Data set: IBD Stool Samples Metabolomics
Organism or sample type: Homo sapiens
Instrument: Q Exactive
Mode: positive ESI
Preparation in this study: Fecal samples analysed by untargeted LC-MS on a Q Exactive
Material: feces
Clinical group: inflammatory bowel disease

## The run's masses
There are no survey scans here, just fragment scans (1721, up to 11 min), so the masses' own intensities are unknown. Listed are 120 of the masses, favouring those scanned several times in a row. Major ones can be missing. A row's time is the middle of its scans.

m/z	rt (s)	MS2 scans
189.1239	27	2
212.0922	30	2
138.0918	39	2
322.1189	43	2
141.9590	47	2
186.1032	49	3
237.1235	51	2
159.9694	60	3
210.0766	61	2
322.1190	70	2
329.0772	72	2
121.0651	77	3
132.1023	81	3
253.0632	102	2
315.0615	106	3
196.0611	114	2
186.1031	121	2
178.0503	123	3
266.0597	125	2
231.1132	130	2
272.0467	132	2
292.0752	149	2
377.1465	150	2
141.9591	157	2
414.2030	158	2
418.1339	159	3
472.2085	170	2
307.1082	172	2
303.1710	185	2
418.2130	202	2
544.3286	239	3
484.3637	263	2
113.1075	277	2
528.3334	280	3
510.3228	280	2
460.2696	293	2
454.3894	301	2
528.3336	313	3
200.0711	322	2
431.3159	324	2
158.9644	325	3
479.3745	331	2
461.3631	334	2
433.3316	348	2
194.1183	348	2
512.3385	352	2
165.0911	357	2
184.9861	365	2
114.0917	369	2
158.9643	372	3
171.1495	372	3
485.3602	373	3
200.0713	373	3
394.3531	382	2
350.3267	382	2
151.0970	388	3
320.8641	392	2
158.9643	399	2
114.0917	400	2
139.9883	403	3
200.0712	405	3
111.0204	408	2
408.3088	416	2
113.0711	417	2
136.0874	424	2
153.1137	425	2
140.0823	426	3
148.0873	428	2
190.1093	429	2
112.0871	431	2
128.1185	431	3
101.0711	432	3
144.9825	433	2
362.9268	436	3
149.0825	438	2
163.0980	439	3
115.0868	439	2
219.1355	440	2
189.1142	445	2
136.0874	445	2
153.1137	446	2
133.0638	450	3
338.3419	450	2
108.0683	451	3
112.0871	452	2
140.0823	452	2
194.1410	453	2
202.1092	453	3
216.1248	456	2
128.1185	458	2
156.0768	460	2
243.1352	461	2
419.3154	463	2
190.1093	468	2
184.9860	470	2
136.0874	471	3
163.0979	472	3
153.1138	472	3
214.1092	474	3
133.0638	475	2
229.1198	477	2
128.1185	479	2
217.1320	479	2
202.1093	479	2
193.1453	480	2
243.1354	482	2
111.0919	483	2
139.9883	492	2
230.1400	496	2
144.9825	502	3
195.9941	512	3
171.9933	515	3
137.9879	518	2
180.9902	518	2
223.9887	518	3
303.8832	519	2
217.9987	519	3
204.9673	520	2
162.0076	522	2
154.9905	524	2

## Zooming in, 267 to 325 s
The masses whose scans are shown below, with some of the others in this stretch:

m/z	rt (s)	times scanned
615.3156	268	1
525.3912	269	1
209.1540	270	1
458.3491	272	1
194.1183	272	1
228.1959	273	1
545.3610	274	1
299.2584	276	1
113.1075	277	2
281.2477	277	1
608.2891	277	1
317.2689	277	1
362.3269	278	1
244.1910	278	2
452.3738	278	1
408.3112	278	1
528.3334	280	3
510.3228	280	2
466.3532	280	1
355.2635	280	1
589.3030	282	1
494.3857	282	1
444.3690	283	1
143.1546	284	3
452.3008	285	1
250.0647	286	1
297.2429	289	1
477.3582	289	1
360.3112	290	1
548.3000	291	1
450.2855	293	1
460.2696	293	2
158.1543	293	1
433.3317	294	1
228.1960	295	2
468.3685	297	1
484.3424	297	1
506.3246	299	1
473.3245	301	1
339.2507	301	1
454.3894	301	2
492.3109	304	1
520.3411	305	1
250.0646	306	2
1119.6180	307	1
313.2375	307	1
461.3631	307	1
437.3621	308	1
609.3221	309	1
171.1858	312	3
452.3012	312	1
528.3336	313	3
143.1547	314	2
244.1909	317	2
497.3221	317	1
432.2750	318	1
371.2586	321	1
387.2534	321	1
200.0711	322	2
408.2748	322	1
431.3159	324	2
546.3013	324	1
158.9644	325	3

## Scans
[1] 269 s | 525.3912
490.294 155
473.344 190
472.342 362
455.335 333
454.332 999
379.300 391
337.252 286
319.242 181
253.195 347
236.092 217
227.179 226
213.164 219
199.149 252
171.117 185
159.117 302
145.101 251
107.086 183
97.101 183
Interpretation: C29H53N2O6+; most likely C29H49NO6 as [M+NH4]+. No structure assigned. Estimated probability 0.97. Class: Steroids and steroid derivatives.

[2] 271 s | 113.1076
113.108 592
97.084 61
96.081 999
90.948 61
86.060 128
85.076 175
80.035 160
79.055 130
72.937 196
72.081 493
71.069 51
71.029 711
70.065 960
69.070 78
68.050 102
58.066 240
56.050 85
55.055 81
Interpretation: Assigned ions: 96.081 C6H10N+, 72.081 C4H10N+, 70.065 C4H8N+, 58.066 C3H8N+. The ion is C6H13N2+. Estimated probability 1.00.

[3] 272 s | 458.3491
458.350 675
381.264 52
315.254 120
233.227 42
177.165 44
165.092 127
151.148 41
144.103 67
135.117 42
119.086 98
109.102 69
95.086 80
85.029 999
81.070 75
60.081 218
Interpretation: Peaks explained: 315.254 C18H35O4+, 165.092 C10H13O2+, 85.029 C4H5O2+, 60.081 C3H10N+. Lipid: CAR 18:1;O2 (C25H47NO6, [M+H]+).

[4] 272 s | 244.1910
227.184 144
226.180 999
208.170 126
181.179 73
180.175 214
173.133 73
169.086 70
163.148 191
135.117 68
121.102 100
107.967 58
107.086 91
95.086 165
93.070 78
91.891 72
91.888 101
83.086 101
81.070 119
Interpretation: Assigned ions: 226.180 C13H24NO2+, 180.175 C12H22N+, 163.148 C12H19+, 95.086 C7H11+. C13H26NO3+; most likely C13H25NO3 as [M+H]+. No structure assigned. Estimated probability 0.94.
Structure candidates for C13H25NO3 [M+H]+, most likely first:
13-amino-13-oxotridecanoic acid, NC(=O)CCCCCCCCCCCC(=O)O (in silico) (0.21)
not listed (0.79)

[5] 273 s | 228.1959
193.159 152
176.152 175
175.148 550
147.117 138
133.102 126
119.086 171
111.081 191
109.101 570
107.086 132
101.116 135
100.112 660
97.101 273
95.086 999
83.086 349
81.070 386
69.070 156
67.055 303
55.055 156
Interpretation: Assigned ions: 109.101 C8H13+, 100.112 C6H14N+, 95.086 C7H11+. The ion is C13H26NO2+. Estimated probability 1.00.

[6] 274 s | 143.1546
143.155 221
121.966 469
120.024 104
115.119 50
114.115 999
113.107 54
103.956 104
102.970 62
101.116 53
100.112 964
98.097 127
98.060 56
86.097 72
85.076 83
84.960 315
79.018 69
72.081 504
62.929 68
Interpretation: Assigned ions: 113.107 C6H13N2+, 100.112 C6H14N+, 98.097 C6H12N+, 86.097 C5H12N+, 85.076 C4H9N2+, 72.081 C4H10N+. The ion is C8H19N2+. Estimated probability 0.90.

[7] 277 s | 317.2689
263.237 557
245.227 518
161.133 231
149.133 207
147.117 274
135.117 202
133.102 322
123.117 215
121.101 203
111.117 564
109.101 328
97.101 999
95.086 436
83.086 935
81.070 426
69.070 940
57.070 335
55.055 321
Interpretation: Assigned ions: 97.101 C7H13+, 69.070 C5H9+. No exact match. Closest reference: FA 18:1;O2 ([M+H]+ 315.2530), shifted by +2.0157 (+H2). (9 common, 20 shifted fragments) Likely C18H36O4, observed as [M+H]+. The formula is firmer than the structure.

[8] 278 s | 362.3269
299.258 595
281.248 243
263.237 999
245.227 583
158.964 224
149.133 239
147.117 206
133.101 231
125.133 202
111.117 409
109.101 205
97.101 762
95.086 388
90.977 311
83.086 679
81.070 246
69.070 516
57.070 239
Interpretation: Fragment formulas: 299.258 C18H35O3+, 263.237 C18H31O+, 97.101 C7H13+, 83.086 C6H11+. C20H44NO4+; most likely C20H40O4 as [M+NH4]+. No structure assigned. Estimated probability 0.94.

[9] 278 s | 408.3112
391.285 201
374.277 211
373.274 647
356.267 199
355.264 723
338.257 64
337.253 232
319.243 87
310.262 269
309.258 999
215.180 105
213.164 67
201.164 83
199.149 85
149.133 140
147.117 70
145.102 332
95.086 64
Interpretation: Assigned product ions: 373.274 C24H37O3+, 355.264 C24H35O2+, 309.258 C23H33+. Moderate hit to 12-Ketolithocholic acid, C(=O)(O)CCC(C)C1CCC2C3CCC4CC(O)CCC4(C)C3CC(=O)C12C; C24H38O4 as [M+NH4]+. The formula is firmer than the structure.

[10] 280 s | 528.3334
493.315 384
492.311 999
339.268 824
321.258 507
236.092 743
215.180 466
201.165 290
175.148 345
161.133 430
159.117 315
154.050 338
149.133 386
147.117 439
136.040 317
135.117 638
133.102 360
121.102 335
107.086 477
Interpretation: The ion is C31H46NO6+. Estimated probability 0.92. Class: Steroids and steroid derivatives.

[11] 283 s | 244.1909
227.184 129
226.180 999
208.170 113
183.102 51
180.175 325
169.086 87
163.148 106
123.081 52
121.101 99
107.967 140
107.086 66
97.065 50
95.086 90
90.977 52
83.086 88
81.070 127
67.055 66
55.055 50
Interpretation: Fragments: 226.180 C13H24NO2+, 208.170 C13H22NO+, 180.175 C12H22N+, 163.148 C12H19+, 121.101 C9H13+, 81.070 C6H9+. C13H26NO3+; most likely C13H25NO3 as [M+H]+. No structure assigned. Estimated probability 0.93.
Structure candidates for C13H25NO3 [M+H]+, most likely first:
13-amino-13-oxotridecanoic acid, NC(=O)CCCCCCCCCCCC(=O)O (in silico) (0.13)
N-Undecanoylglycine, CCCCCCCCCCC(=O)NCC(=O)O (0.05)
not listed (0.82)

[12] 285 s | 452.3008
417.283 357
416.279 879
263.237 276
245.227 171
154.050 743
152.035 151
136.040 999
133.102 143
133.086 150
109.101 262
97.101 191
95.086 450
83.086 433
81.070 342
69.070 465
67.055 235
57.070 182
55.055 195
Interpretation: Peaks explained: 416.279 C25H38NO4+, 154.050 C7H8NO3+, 136.040 C7H6NO2+. C25H42NO6+; most likely C25H41NO6 as [M+H]+. No structure assigned. Estimated probability 0.97.
Structure candidates for C25H41NO6 [M+H]+, most likely first:
CCCCCCCCC(O)C(O)CCCCCCCC(=O)Nc1ccc(O)c(C(=O)O)c1 (in silico) (0.17)
not listed (0.83)

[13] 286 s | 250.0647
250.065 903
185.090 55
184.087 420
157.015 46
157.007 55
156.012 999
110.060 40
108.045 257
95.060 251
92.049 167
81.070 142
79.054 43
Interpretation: Peaks explained: 184.087 C11H10N3+, 156.012 C6H6NO2S+, 108.045 C6H6NO+, 95.060 C5H7N2+. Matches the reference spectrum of Sulfapyridine. Formula C11H11N3O2S, ion [M+H]+, structure O=S(=O)(Nc1ccccn1)c1ccc(N)cc1. Regioisomers cannot be ruled out by MS2.

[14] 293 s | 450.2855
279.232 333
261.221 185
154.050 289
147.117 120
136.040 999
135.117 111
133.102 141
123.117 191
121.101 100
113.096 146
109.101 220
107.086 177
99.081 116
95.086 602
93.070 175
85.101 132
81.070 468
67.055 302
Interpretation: The ion is C25H40NO6+. Estimated probability 1.00.

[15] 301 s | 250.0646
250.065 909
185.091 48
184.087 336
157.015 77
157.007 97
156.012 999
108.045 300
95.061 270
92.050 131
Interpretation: Assigned ions: 184.087 C11H10N3+, 156.012 C6H6NO2S+. Sulfapyridine, C11H11N3O2S, [M+H]+, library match (level 2). SMILES c1(S(=O)(=O)Nc2ccccn2)ccc(N)cc1

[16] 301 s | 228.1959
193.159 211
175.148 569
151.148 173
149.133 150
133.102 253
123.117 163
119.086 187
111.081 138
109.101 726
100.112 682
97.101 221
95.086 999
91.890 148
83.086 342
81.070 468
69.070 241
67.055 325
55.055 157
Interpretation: Fragments: 109.101 C8H13+, 100.112 C6H14N+, 95.086 C7H11+. The ion is C13H26NO2+. Estimated probability 1.00.

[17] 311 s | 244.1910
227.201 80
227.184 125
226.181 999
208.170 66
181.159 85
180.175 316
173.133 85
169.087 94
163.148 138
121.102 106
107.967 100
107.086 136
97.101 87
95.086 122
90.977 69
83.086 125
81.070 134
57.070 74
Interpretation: Peaks explained: 226.181 C13H24NO2+, 180.175 C12H22N+, 163.148 C12H19+, 107.086 C8H11+. C13H26NO3+; most likely C13H25NO3 as [M+H]+. No structure assigned. Estimated probability 0.94.
Structure candidates for C13H25NO3 [M+H]+, most likely first:
13-amino-13-oxotridecanoic acid, NC(=O)CCCCCCCCCCCC(=O)O (in silico) (0.21)
not listed (0.79)

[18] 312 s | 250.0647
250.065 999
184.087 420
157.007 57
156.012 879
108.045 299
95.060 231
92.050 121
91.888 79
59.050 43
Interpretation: Assigned ions: 184.087 C11H10N3+, 157.007 C5H5N2O2S+, 156.012 C6H6NO2S+, 108.045 C6H6NO+, 95.060 C5H7N2+, 92.050 C6H6N+. Sulfapyridine, C11H11N3O2S, [M+H]+, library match (level 2). SMILES Nc1ccc(S(=O)(=O)Nc2ccccn2)cc1

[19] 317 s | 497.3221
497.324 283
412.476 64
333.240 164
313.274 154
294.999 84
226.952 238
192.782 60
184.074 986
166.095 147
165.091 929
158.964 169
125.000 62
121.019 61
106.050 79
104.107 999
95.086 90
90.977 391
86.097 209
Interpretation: Small ions: 165.091 C10H13O2+, 106.050 C3H8NO3+, 104.107 C5H14NO+, 95.086 C7H11+, 86.097 C5H12N+.

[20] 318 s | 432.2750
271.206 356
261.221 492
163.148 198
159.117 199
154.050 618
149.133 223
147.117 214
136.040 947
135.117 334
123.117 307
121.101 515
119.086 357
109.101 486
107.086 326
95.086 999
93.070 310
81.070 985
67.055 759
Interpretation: Fragment formulas: 154.050 C7H8NO3+, 136.040 C7H6NO2+, 121.101 C9H13+, 95.086 C7H11+, 81.070 C6H9+, 67.055 C5H7+. The ion is C25H38NO5+. Estimated probability 1.00.

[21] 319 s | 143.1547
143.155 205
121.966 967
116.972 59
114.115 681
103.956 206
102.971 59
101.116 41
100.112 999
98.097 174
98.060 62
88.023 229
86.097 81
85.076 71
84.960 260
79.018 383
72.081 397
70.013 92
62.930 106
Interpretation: Fragments: 100.112 C6H14N+, 98.097 C6H12N+, 86.097 C5H12N+, 72.081 C4H10N+. C8H19N2+; most likely C8H18N2 as [M+H]+. No structure assigned. Estimated probability 0.81.

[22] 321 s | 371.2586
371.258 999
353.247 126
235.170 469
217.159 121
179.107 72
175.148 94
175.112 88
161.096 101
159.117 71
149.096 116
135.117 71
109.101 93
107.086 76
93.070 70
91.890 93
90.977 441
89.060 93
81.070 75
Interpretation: Peaks explained: 235.170 C15H23O2+, 217.159 C15H21O+. [M+H]+ of C24H34O3; best candidate, uncertain: 3-oxochola-4,6-dien-24-oate, CC(CCC(=O)O)C1CCC2C3C=CC4=CC(=O)CCC4(C)C3CCC12C. Estimated probability 0.51.
Structure candidates for C24H34O3 [M+H]+, most likely first:
3-oxochola-4,6-dien-24-oate, CC(CCC(=O)O)C1CCC2C3C=CC4=CC(=O)CCC4(C)C3CCC12C (0.51)
C=CCC1CC2=CC(=O)CCC2(C)C2CCC3(C)C(CC(=O)O)CCC3C12 (0.10)
CC(CC(=O)O)C1CCC2C3C=CC4=CC(=O)CC(C)C4(C)C3CCC12C (0.07)
CC(CCC(=O)O)C1CCC2C3C(=O)C=C4C=CCCC4(C)C3CCC12C (in silico) (0.03)
not listed (0.29)

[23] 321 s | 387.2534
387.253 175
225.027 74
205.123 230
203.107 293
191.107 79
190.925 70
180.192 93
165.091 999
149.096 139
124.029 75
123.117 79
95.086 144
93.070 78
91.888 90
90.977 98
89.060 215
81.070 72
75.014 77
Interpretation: Assigned ions: 205.123 C13H17O2+, 203.107 C13H15O2+, 165.091 C10H13O2+. C24H35O4+; most likely C24H34O4 as [M+H]+. No structure assigned. Estimated probability 0.83.
Structure candidates for C24H34O4 [M+H]+, most likely first:
9'-Carboxy-alpha-tocotrienol, CC(=CCCC1(C)CCc2c(C)c(O)c(C)c(C)c2O1)CCC=C(C)C(=O)O (0.39)
CC(C)=CCCC(C)=CCOC(=O)C1(C)CCc2c(C)c(O)c(C)c(C)c2O1 (0.13)
not listed (0.48)

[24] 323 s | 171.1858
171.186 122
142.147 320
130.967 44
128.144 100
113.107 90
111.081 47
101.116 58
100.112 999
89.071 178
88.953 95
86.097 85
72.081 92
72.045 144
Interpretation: Fragment formulas: 128.144 C8H18N+, 113.107 C6H13N2+, 100.112 C6H14N+, 72.081 C4H10N+. C10H23N2+; most likely C10H22N2 as [M+H]+. No structure assigned. Estimated probability 0.87.
Structure candidates for C10H22N2 [M+H]+, most likely first:
N,N,N',N'-tetraethylethene-1,2-diamine, CCN(C=CN(CC)CC)CC (0.17)
not listed (0.83)

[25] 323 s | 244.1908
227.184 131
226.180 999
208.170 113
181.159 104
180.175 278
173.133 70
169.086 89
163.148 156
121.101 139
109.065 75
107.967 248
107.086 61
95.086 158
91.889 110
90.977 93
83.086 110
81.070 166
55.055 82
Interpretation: Peaks explained: 226.180 C13H24NO2+, 180.175 C12H22N+, 163.148 C12H19+, 121.101 C9H13+, 95.086 C7H11+, 81.070 C6H9+. C13H26NO3+; most likely C13H25NO3 as [M+H]+. No structure assigned. Estimated probability 0.94. Class: Fatty Acyls.
Structure candidates for C13H25NO3 [M+H]+, most likely first:
13-amino-13-oxotridecanoic acid, NC(=O)CCCCCCCCCCCC(=O)O (in silico) (0.21)
not listed (0.79)

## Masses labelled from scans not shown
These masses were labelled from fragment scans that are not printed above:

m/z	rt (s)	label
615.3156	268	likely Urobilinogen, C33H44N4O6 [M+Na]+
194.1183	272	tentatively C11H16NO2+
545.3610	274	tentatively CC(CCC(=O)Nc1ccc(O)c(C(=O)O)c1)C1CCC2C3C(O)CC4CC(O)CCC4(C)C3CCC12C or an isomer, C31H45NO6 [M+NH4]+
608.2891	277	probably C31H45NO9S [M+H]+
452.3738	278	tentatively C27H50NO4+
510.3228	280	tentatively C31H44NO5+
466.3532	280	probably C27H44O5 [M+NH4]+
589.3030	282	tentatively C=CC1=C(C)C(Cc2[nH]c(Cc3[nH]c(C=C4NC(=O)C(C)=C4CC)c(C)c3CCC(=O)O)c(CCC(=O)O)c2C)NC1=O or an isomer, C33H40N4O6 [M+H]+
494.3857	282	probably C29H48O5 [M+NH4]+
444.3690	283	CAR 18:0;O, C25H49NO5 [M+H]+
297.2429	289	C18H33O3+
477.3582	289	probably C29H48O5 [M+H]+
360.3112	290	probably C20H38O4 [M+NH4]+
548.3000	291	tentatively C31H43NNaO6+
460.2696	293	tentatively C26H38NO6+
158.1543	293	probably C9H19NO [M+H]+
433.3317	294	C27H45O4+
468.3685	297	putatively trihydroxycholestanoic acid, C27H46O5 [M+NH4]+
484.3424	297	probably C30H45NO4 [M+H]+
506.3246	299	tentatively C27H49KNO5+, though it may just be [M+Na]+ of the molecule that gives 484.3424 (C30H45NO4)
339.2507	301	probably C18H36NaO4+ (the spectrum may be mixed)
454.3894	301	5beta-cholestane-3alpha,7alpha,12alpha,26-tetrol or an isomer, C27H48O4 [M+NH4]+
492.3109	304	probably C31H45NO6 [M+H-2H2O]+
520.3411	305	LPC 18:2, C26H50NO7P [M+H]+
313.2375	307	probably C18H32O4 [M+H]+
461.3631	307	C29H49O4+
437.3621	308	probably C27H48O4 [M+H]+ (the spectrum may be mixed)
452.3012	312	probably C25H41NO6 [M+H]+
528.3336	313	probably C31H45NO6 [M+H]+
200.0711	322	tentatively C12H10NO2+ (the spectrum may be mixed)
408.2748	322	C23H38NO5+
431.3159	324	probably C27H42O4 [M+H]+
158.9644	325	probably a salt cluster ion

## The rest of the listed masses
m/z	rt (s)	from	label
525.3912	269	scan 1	probably C29H49NO6 [M+NH4]+
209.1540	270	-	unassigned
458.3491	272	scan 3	CAR 18:1;O2, C25H47NO6 [M+H]+
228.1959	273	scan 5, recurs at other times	C13H26NO2+ (perhaps background, or a peak's tail)
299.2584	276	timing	probably [M+H-H2O]+ of the molecule that gives 317.2689 (C18H36O4)
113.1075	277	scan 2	C6H13N2+
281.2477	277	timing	probably [M+H-2H2O]+ of the molecule that gives 317.2689 (C18H36O4)
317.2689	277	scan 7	probably C18H36O4 [M+H]+
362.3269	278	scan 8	probably C20H40O4 [M+NH4]+
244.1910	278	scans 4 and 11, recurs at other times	probably C13H25NO3 [M+H]+ (perhaps background, or a peak's tail)
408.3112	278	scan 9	tentatively 12-Ketolithocholic acid or an isomer, C24H38O4 [M+NH4]+
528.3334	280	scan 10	C31H46NO6+
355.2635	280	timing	probably [M+H-2H2O]+ of the molecule that gives 408.3112 (tentatively 12-Ketolithocholic acid or an isomer)
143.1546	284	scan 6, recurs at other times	C8H19N2+ (perhaps background, or a peak's tail)
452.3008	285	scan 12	probably C25H41NO6 [M+H]+
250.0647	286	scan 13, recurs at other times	putatively Sulfapyridine, C11H11N3O2S [M+H]+, often an added standard (perhaps background, or a peak's tail)
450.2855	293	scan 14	C25H40NO6+
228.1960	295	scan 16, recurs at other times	C13H26NO2+ (perhaps background, or a peak's tail)
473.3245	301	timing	probably [M+Na]+ of the molecule that gives 468.3685 (putatively trihydroxycholestanoic acid)
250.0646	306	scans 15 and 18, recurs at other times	putatively Sulfapyridine, C11H11N3O2S [M+H]+, often an added standard (perhaps background, or a peak's tail)
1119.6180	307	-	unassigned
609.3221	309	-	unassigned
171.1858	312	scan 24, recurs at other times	probably C10H22N2 [M+H]+ (perhaps background, or a peak's tail)
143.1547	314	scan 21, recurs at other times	probably C8H18N2 [M+H]+ (perhaps background, or a peak's tail)
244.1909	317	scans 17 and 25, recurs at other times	probably C13H25NO3 [M+H]+ (perhaps background, or a peak's tail)
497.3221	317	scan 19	unassigned
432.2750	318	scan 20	C25H38NO5+
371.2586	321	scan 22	tentatively 3-oxochola-4,6-dien-24-oate, C24H34O3 [M+H]+
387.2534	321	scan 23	probably C24H34O4 [M+H]+
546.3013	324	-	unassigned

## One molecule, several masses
- At 277 s, 3 masses probably come from one molecule, C18H36O4: 317.2689 [M+H]+, 299.2584 [M+H-H2O]+ and 281.2477 [M+H-2H2O]+.
- At 278 s, 2 masses probably come from one molecule, tentatively 12-Ketolithocholic acid or an isomer (C24H38O4): 408.3112 [M+NH4]+ and 355.2635 [M+H-2H2O]+.
- At 297 s, 2 masses probably come from one molecule, putatively trihydroxycholestanoic acid (C27H46O5): 468.3685 [M+NH4]+ and 473.3245 [M+Na]+.